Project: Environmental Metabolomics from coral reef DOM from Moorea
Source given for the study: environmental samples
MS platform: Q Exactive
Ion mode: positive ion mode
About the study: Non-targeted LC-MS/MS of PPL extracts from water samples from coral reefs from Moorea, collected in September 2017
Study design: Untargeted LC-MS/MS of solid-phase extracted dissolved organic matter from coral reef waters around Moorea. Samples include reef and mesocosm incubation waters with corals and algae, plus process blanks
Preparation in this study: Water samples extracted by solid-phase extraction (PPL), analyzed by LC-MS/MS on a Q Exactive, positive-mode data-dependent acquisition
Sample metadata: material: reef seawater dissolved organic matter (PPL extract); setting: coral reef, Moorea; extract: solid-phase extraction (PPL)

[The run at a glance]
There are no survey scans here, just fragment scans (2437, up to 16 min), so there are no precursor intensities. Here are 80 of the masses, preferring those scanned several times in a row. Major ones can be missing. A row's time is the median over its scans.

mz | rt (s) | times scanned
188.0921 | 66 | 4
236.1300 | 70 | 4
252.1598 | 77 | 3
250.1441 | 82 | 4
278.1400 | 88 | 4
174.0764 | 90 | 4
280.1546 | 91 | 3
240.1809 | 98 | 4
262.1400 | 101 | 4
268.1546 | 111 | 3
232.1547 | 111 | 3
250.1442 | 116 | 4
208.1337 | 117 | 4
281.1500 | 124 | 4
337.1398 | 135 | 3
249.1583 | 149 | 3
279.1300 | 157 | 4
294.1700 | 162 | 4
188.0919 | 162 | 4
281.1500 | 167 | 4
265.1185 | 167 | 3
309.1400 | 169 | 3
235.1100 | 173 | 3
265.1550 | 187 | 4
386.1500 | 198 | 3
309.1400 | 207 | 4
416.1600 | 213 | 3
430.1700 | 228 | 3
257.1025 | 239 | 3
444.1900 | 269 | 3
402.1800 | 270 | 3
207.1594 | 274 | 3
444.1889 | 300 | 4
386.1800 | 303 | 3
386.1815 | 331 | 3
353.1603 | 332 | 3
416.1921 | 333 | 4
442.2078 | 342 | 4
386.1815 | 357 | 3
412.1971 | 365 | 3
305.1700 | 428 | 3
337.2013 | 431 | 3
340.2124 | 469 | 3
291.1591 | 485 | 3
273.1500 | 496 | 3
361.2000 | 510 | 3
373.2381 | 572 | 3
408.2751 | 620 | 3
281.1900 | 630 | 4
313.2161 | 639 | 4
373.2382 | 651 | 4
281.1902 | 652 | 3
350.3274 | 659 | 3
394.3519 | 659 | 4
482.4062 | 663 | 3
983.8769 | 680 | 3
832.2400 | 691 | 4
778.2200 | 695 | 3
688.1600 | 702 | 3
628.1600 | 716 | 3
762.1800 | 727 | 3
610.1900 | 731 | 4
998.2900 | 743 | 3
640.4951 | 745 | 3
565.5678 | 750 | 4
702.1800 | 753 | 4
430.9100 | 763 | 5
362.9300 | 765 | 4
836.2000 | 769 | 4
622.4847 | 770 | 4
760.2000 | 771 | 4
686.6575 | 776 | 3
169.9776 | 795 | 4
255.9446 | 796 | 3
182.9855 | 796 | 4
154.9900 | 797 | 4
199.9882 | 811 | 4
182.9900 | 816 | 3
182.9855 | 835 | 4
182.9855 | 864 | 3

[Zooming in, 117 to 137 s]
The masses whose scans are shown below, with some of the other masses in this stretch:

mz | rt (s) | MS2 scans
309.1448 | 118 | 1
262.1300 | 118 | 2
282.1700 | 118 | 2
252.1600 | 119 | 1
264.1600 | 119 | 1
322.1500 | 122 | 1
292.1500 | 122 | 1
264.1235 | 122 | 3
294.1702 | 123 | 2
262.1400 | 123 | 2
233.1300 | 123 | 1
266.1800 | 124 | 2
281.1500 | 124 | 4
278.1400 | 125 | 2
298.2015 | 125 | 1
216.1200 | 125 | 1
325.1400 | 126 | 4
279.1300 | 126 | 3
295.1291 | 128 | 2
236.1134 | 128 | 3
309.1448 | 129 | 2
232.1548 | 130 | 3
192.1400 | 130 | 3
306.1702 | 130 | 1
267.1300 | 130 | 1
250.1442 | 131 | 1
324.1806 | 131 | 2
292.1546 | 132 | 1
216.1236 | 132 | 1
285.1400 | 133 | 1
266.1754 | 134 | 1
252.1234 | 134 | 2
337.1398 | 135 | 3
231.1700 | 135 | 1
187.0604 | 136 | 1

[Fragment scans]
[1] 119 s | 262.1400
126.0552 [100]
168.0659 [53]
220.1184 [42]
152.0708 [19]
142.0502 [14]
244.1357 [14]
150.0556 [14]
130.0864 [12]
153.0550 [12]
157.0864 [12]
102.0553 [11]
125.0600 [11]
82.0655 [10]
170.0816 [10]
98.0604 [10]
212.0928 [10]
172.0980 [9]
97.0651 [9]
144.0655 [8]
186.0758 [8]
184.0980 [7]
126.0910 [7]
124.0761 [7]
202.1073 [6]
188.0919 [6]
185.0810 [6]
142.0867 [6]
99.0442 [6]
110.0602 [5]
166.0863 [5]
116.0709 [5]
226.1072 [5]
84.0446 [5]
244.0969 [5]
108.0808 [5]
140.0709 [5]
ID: Low-mass fragments fit 170.0816 C8H12NO3+, 168.0659 C8H10NO3+, 157.0864 C8H13O3+, 153.0550 C8H9O3+, 152.0708 C8H10NO2+, 144.0655 C6H10NO3+, 142.0867 C7H12NO2+, 142.0502 C6H8NO3+, 130.0864 C6H12NO2+, 126.0552 C6H8NO2+, 125.0600 C7H9O2+, 124.0761 C7H10NO+, 116.0709 C5H10NO2+, 110.0602 C6H8NO+, 108.0808 C7H10N+, 102.0553 C4H8NO2+, 99.0442 C5H7O2+, 98.0604 C5H8NO+, 97.0651 C6H9O+, 84.0446 C4H6NO+, 82.0655 C5H8N+.

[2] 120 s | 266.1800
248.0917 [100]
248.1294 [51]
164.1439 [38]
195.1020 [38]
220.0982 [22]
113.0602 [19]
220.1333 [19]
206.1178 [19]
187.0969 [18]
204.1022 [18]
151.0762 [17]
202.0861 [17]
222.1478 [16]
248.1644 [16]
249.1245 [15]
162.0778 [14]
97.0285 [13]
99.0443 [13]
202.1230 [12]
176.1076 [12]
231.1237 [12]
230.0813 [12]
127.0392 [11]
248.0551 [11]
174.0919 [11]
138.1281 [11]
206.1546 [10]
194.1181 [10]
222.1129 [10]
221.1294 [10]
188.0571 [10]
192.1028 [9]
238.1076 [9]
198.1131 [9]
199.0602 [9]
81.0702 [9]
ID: No annotation.

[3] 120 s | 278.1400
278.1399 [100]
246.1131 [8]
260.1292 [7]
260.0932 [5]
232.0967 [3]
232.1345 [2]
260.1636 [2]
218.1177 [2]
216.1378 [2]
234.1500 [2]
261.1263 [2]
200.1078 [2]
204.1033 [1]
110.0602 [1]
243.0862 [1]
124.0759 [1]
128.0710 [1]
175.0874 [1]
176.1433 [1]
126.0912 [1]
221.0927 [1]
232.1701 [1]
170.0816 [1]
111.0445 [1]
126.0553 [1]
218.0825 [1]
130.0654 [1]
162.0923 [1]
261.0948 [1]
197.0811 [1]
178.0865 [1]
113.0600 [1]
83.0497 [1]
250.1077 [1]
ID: Tentative composition C15H20NO4+.
Fragment ions:
  278.1399: C15H20NO4+ precursor
  260.1292: C15H18NO3+ (H2O lost)
  250.1077: C13H16NO4+ (C2H4 lost)
  246.1131: C14H16NO3+ (CH4O lost)
  234.1500: C14H20NO2+ (CO2 lost)
  232.1345: C14H18NO2+ (CH2O2 lost)
  232.0967: C13H14NO3+ (C2H6O lost)
  218.1177: C13H16NO2+ (C2H4O2 lost)
  218.0825: C12H12NO3+ (C3H8O lost)
  216.1378: C14H18NO+ (CH2O3 lost)
  200.1078: C13H14NO+ (C2H6O3 lost)
  197.0811: C10H13O4+ (C5H7N lost)
  178.0865: C10H12NO2+
  176.1433: C12H18N+
  170.0816: C8H12NO3+
  162.0923: C10H12NO+
  130.0654: C9H8N+
  128.0710: C6H10NO2+
  126.0912: C7H12NO+
  126.0553: C6H8NO2+
  124.0759: C7H10NO+
  113.0600: C6H9O2+
  111.0445: C6H7O2+
  110.0602: C6H8NO+
  83.0497: C5H7O+

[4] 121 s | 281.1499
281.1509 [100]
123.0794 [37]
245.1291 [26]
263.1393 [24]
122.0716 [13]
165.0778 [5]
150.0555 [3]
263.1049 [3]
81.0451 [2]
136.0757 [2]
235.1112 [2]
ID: The ion is C14H21N2O4+.
Fragment ions:
  281.1509: C14H21N2O4+ precursor
  263.1393: C14H19N2O3+ (H2O lost)
  245.1291: C14H17N2O2+ (2 H2O lost)
  165.0778: C9H11NO2+•
  150.0555: C8H8NO2+
  136.0757: C8H10NO+
  81.0451: C4H5N2+

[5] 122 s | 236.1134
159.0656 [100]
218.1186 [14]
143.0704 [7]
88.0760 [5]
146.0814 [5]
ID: [M+NH4]+ of C9H14O6, probably triacetin, CC(=O)OCC(COC(C)=O)OC(C)=O.
Candidates for C9H14O6 [M+NH4]+, with the chance of each:
  triacetin, CC(=O)OCC(COC(C)=O)OC(C)=O 0.80
  1,1-diacetyloxypropan-2-yl acetate, CC(=O)OC(C)C(OC(C)=O)OC(C)=O 0.04
  something else 0.16
Fragment ions:
  159.0656: C7H11O4+ (C2H7NO2 lost)
  143.0704: C7H11O3+ (C2H7NO3 lost)

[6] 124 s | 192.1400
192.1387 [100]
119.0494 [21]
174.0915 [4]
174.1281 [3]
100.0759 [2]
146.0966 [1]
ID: [M+H]+ of C12H17NO, probably DEET, CCN(CC)C(=O)c1cccc(C)c1. Class: Benzene and substituted derivatives.
Candidates for C12H17NO [M+H]+, with the chance of each:
  DEET, CCN(CC)C(=O)c1cccc(C)c1 0.74
  N,N-diethyl-4-methylbenzamide, CCN(CC)C(=O)c1ccc(C)cc1 0.08
  something else 0.18
Fragment ions:
  192.1387: C12H18NO+ precursor
  174.1281: C12H16N+ (H2O lost)
  146.0966: C10H12N+ (C2H6O lost)
  119.0494: C8H7O+ (C4H11N lost)
  100.0759: C5H10NO+ (C7H8 lost)

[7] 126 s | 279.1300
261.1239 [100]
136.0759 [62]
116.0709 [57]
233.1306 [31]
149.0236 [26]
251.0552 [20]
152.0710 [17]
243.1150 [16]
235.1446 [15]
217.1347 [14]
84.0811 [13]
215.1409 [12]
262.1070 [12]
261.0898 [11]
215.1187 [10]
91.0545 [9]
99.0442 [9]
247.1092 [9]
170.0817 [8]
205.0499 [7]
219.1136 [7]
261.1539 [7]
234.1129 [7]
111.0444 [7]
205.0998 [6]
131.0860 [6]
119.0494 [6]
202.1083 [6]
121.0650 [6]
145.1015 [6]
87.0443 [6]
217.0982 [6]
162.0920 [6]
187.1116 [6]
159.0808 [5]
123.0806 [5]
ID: Low-mass fragments fit 152.0710 C8H10NO2+, 136.0759 C8H10NO+, 123.0806 C8H11O+, 121.0650 C8H9O+, 116.0709 C5H10NO2+, 111.0444 C6H7O2+, 99.0442 C5H7O2+, 91.0545 C7H7+, 87.0443 C4H7O2+, 84.0811 C5H10N+. Possible markers: 136.0759 (tyrosine immonium).

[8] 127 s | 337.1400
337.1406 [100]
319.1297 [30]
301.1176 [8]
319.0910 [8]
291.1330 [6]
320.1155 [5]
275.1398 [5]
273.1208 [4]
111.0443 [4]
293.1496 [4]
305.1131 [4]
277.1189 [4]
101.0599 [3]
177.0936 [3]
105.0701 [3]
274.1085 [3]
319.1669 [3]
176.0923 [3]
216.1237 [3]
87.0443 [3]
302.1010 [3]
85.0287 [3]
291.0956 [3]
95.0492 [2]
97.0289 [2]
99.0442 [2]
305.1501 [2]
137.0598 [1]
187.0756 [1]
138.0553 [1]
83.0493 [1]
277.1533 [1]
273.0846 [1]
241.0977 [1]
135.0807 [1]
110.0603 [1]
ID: Ion C16H21N2O6+, likely [M+H]+ of C16H20N2O6; structure open.
Fragment ions:
  337.1406: C16H21N2O6+ precursor
  319.1297: C16H19N2O5+ (H2O lost)
  305.1131: C15H17N2O5+ (CH4O lost)
  293.1496: C15H21N2O4+ (CO2 lost)
  277.1189: C14H17N2O4+ (C2H4O2 lost)
  275.1398: C15H19N2O3+ (CH2O3 lost)
  274.1085: C15H16NO4+ (CH5NO2 lost)
  273.1208: C12H19NO6+•
  241.0977: C14H13N2O2+
  216.1237: C10H18NO4+
  187.0756: C12H11O2+
  176.0923: C7H14NO4+
  138.0553: C7H8NO2+
  137.0598: C8H9O2+
  135.0807: C9H11O+
  111.0443: C6H7O2+
  110.0603: C6H8NO+
  105.0701: C8H9+
  101.0599: C5H9O2+
  99.0442: C5H7O2+
  97.0289: C5H5O2+
  95.0492: C6H7O+
  87.0443: C4H7O2+
  85.0287: C4H5O2+
  83.0493: C5H7O+

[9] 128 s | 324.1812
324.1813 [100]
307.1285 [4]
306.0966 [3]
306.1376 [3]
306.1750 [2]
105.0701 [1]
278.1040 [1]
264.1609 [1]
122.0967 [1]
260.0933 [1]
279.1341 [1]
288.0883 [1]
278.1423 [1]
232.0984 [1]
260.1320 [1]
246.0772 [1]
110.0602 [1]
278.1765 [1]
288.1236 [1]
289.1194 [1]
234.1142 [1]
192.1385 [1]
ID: The ion is C17H26NO5+. This ion alone may not settle the call.

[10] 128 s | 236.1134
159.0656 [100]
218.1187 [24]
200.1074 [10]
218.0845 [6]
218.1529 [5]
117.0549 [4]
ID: [M+NH4]+ of C9H14O6, probably triacetin, CC(=O)OCC(COC(C)=O)OC(C)=O.
Candidates for C9H14O6 [M+NH4]+, with the chance of each:
  triacetin, CC(=O)OCC(COC(C)=O)OC(C)=O 0.81
  1,1-diacetyloxypropan-2-yl acetate, CC(=O)OC(C)C(OC(C)=O)OC(C)=O 0.04
  something else 0.15
Fragment ions:
  159.0656: C7H11O4+ (C2H7NO2 lost)
  117.0549: C5H9O3+

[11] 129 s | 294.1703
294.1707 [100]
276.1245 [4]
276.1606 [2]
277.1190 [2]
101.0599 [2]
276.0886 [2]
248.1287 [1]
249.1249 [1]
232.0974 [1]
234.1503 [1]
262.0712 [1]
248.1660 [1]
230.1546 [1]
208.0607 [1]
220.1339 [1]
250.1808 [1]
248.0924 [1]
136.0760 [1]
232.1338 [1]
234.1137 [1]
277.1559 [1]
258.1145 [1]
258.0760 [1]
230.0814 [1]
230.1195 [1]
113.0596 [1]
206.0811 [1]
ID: The ion is C16H24NO4+. This scan alone may not settle the call.

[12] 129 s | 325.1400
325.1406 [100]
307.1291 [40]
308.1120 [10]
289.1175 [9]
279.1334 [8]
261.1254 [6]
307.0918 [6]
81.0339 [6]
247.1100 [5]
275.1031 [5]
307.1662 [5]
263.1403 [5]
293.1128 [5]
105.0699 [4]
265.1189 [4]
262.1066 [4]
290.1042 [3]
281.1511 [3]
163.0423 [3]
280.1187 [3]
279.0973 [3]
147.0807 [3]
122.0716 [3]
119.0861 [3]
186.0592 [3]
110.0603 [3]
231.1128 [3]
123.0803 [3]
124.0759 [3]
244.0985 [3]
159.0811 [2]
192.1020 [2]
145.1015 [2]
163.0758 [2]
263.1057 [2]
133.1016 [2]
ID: Ion C15H21N2O6+, likely [M+H]+ of C15H20N2O6; structure open.
Fragment ions:
  325.1406: C15H21N2O6+ precursor
  307.1291: C15H19N2O5+ (H2O lost)
  293.1128: C14H17N2O5+ (CH4O lost)
  280.1187: C14H18NO5+ (CH3NO lost)
  279.0973: C13H15N2O5+ (C2H6O lost)
  275.1031: C14H15N2O4+
  265.1189: C13H17N2O4+ (C2H4O2 lost)
  263.1403: C14H19N2O3+ (CH2O3 lost)
  231.1128: C13H15N2O2+ (C2H6O4 lost)
  192.1020: C11H14NO2+
  163.0758: C10H11O2+
  159.0811: C11H11O+
  147.0807: C10H11O+
  133.1016: C10H13+
  124.0759: C7H10NO+
  123.0803: C8H11O+
  119.0861: C9H11+
  110.0603: C6H8NO+
  105.0699: C8H9+
  81.0339: C5H5O+

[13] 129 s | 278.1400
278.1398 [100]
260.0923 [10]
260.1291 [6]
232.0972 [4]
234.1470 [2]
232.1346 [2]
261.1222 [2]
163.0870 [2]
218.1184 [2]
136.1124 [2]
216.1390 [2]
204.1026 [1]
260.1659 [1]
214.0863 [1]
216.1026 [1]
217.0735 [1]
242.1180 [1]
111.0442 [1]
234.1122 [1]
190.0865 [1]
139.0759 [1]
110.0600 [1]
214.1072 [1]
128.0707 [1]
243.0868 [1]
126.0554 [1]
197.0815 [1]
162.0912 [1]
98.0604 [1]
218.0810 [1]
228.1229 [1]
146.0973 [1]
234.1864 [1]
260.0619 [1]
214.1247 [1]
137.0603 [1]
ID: The ion is C15H20NO4+.
Fragment ions:
  278.1398: C15H20NO4+ precursor
  260.1291: C15H18NO3+ (H2O lost)
  242.1180: C15H16NO2+ (2 H2O lost)
  234.1122: C13H16NO3+ (C2H4O lost)
  232.0972: C13H14NO3+ (C2H6O lost)
  228.1229: C11H18NO4+ (C4H2 lost)
  218.1184: C13H16NO2+ (C2H4O2 lost)
  218.0810: C12H12NO3+ (C3H8O lost)
  217.0735: C12H11NO3+•
  216.1390: C14H18NO+ (CH2O3 lost)
  216.1026: C13H14NO2+ (C2H6O2 lost)
  214.1072: C10H16NO4+ (C5H4 lost)
  214.0863: C13H12NO2+
  204.1026: C12H14NO2+ (C3H6O2 lost)
  197.0815: C10H13O4+ (C5H7N lost)
  190.0865: C11H12NO2+ (C4H8O2 lost)
  162.0912: C10H12NO+
  146.0973: C10H12N+
  139.0759: C8H11O2+
  137.0603: C8H9O2+
  136.1124: C9H14N+
  128.0707: C6H10NO2+
  126.0554: C6H8NO2+
  111.0442: C6H7O2+
  110.0600: C6H8NO+
  98.0604: C5H8NO+

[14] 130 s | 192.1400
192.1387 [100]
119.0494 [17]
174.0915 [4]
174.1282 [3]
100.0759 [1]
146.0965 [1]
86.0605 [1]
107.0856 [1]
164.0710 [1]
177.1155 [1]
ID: [M+H]+ of C12H17NO, probably DEET, CCN(CC)C(=O)c1cccc(C)c1. Class: Benzene and substituted derivatives.
Candidates for C12H17NO [M+H]+, with the chance of each:
  DEET, CCN(CC)C(=O)c1cccc(C)c1 0.73
  N,N-diethyl-4-methylbenzamide, CCN(CC)C(=O)c1ccc(C)cc1 0.08
  something else 0.19
Fragment ions:
  192.1387: C12H18NO+ precursor
  174.1282: C12H16N+ (H2O lost)
  146.0965: C10H12N+ (C2H6O lost)
  119.0494: C8H7O+ (C4H11N lost)
  107.0856: C8H11+ (C4H7NO lost)
  100.0759: C5H10NO+ (C7H8 lost)
  86.0605: C4H8NO+

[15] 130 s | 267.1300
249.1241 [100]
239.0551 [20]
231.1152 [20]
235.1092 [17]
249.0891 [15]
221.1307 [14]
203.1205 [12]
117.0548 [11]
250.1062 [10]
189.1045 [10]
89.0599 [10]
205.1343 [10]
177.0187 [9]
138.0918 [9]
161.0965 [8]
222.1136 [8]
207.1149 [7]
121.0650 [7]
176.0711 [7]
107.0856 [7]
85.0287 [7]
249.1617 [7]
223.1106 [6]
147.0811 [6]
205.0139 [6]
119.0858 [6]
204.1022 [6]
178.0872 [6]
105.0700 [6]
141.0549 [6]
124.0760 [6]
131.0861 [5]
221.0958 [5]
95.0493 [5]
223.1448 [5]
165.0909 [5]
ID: Low-mass fragments fit 141.0549 C7H9O3+, 124.0760 C7H10NO+, 117.0548 C5H9O3+, 107.0856 C8H11+, 95.0493 C6H7O+, 89.0599 C4H9O2+, 85.0287 C4H5O2+.

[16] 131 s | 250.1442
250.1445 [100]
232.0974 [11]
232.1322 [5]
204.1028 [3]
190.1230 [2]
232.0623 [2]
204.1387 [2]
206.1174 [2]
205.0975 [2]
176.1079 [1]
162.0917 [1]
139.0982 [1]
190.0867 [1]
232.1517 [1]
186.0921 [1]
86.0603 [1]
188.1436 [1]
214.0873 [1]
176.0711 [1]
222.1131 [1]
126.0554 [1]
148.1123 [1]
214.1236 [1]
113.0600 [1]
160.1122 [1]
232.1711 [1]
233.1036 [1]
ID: The ion is C14H20NO3+.

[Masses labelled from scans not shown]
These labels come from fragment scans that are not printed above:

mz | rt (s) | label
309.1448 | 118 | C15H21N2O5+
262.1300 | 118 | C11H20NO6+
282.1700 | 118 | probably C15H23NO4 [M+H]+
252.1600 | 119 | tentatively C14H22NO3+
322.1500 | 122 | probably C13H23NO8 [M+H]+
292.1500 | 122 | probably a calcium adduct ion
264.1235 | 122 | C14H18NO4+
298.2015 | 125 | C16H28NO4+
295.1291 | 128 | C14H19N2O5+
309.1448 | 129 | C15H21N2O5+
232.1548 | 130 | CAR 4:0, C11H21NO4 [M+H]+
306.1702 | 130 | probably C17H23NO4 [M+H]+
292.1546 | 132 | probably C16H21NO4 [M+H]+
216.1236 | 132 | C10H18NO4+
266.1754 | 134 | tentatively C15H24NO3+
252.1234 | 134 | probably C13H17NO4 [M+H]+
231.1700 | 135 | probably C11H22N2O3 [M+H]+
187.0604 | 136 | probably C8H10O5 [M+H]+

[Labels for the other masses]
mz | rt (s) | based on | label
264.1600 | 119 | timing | probably [M+H-H2O]+ of the molecule that gives 282.1700 (C15H23NO4)
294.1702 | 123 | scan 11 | probably C16H24NO4+
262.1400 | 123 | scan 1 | not assigned
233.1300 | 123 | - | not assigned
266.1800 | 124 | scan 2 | not assigned
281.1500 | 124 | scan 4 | C14H21N2O4+
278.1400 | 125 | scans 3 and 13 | tentatively C15H20NO4+
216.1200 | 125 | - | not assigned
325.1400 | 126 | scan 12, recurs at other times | probably C15H20N2O6 [M+H]+ (perhaps background, or a peak's tail)
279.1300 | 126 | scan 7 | not assigned
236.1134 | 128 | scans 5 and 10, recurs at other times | likely triacetin, C9H14O6 [M+NH4]+ (perhaps background, or a peak's tail)
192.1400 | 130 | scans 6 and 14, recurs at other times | likely DEET, C12H17NO [M+H]+ (perhaps background, or a peak's tail)
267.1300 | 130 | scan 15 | not assigned
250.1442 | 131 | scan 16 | probably C14H20NO3+
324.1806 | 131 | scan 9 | probably C17H26NO5+
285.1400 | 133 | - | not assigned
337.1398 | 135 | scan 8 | probably C16H20N2O6 [M+H]+

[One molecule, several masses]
- At 118 s, 2 masses probably come from one molecule, C15H23NO4: 282.1700 [M+H]+ and 264.1600 [M+H-H2O]+.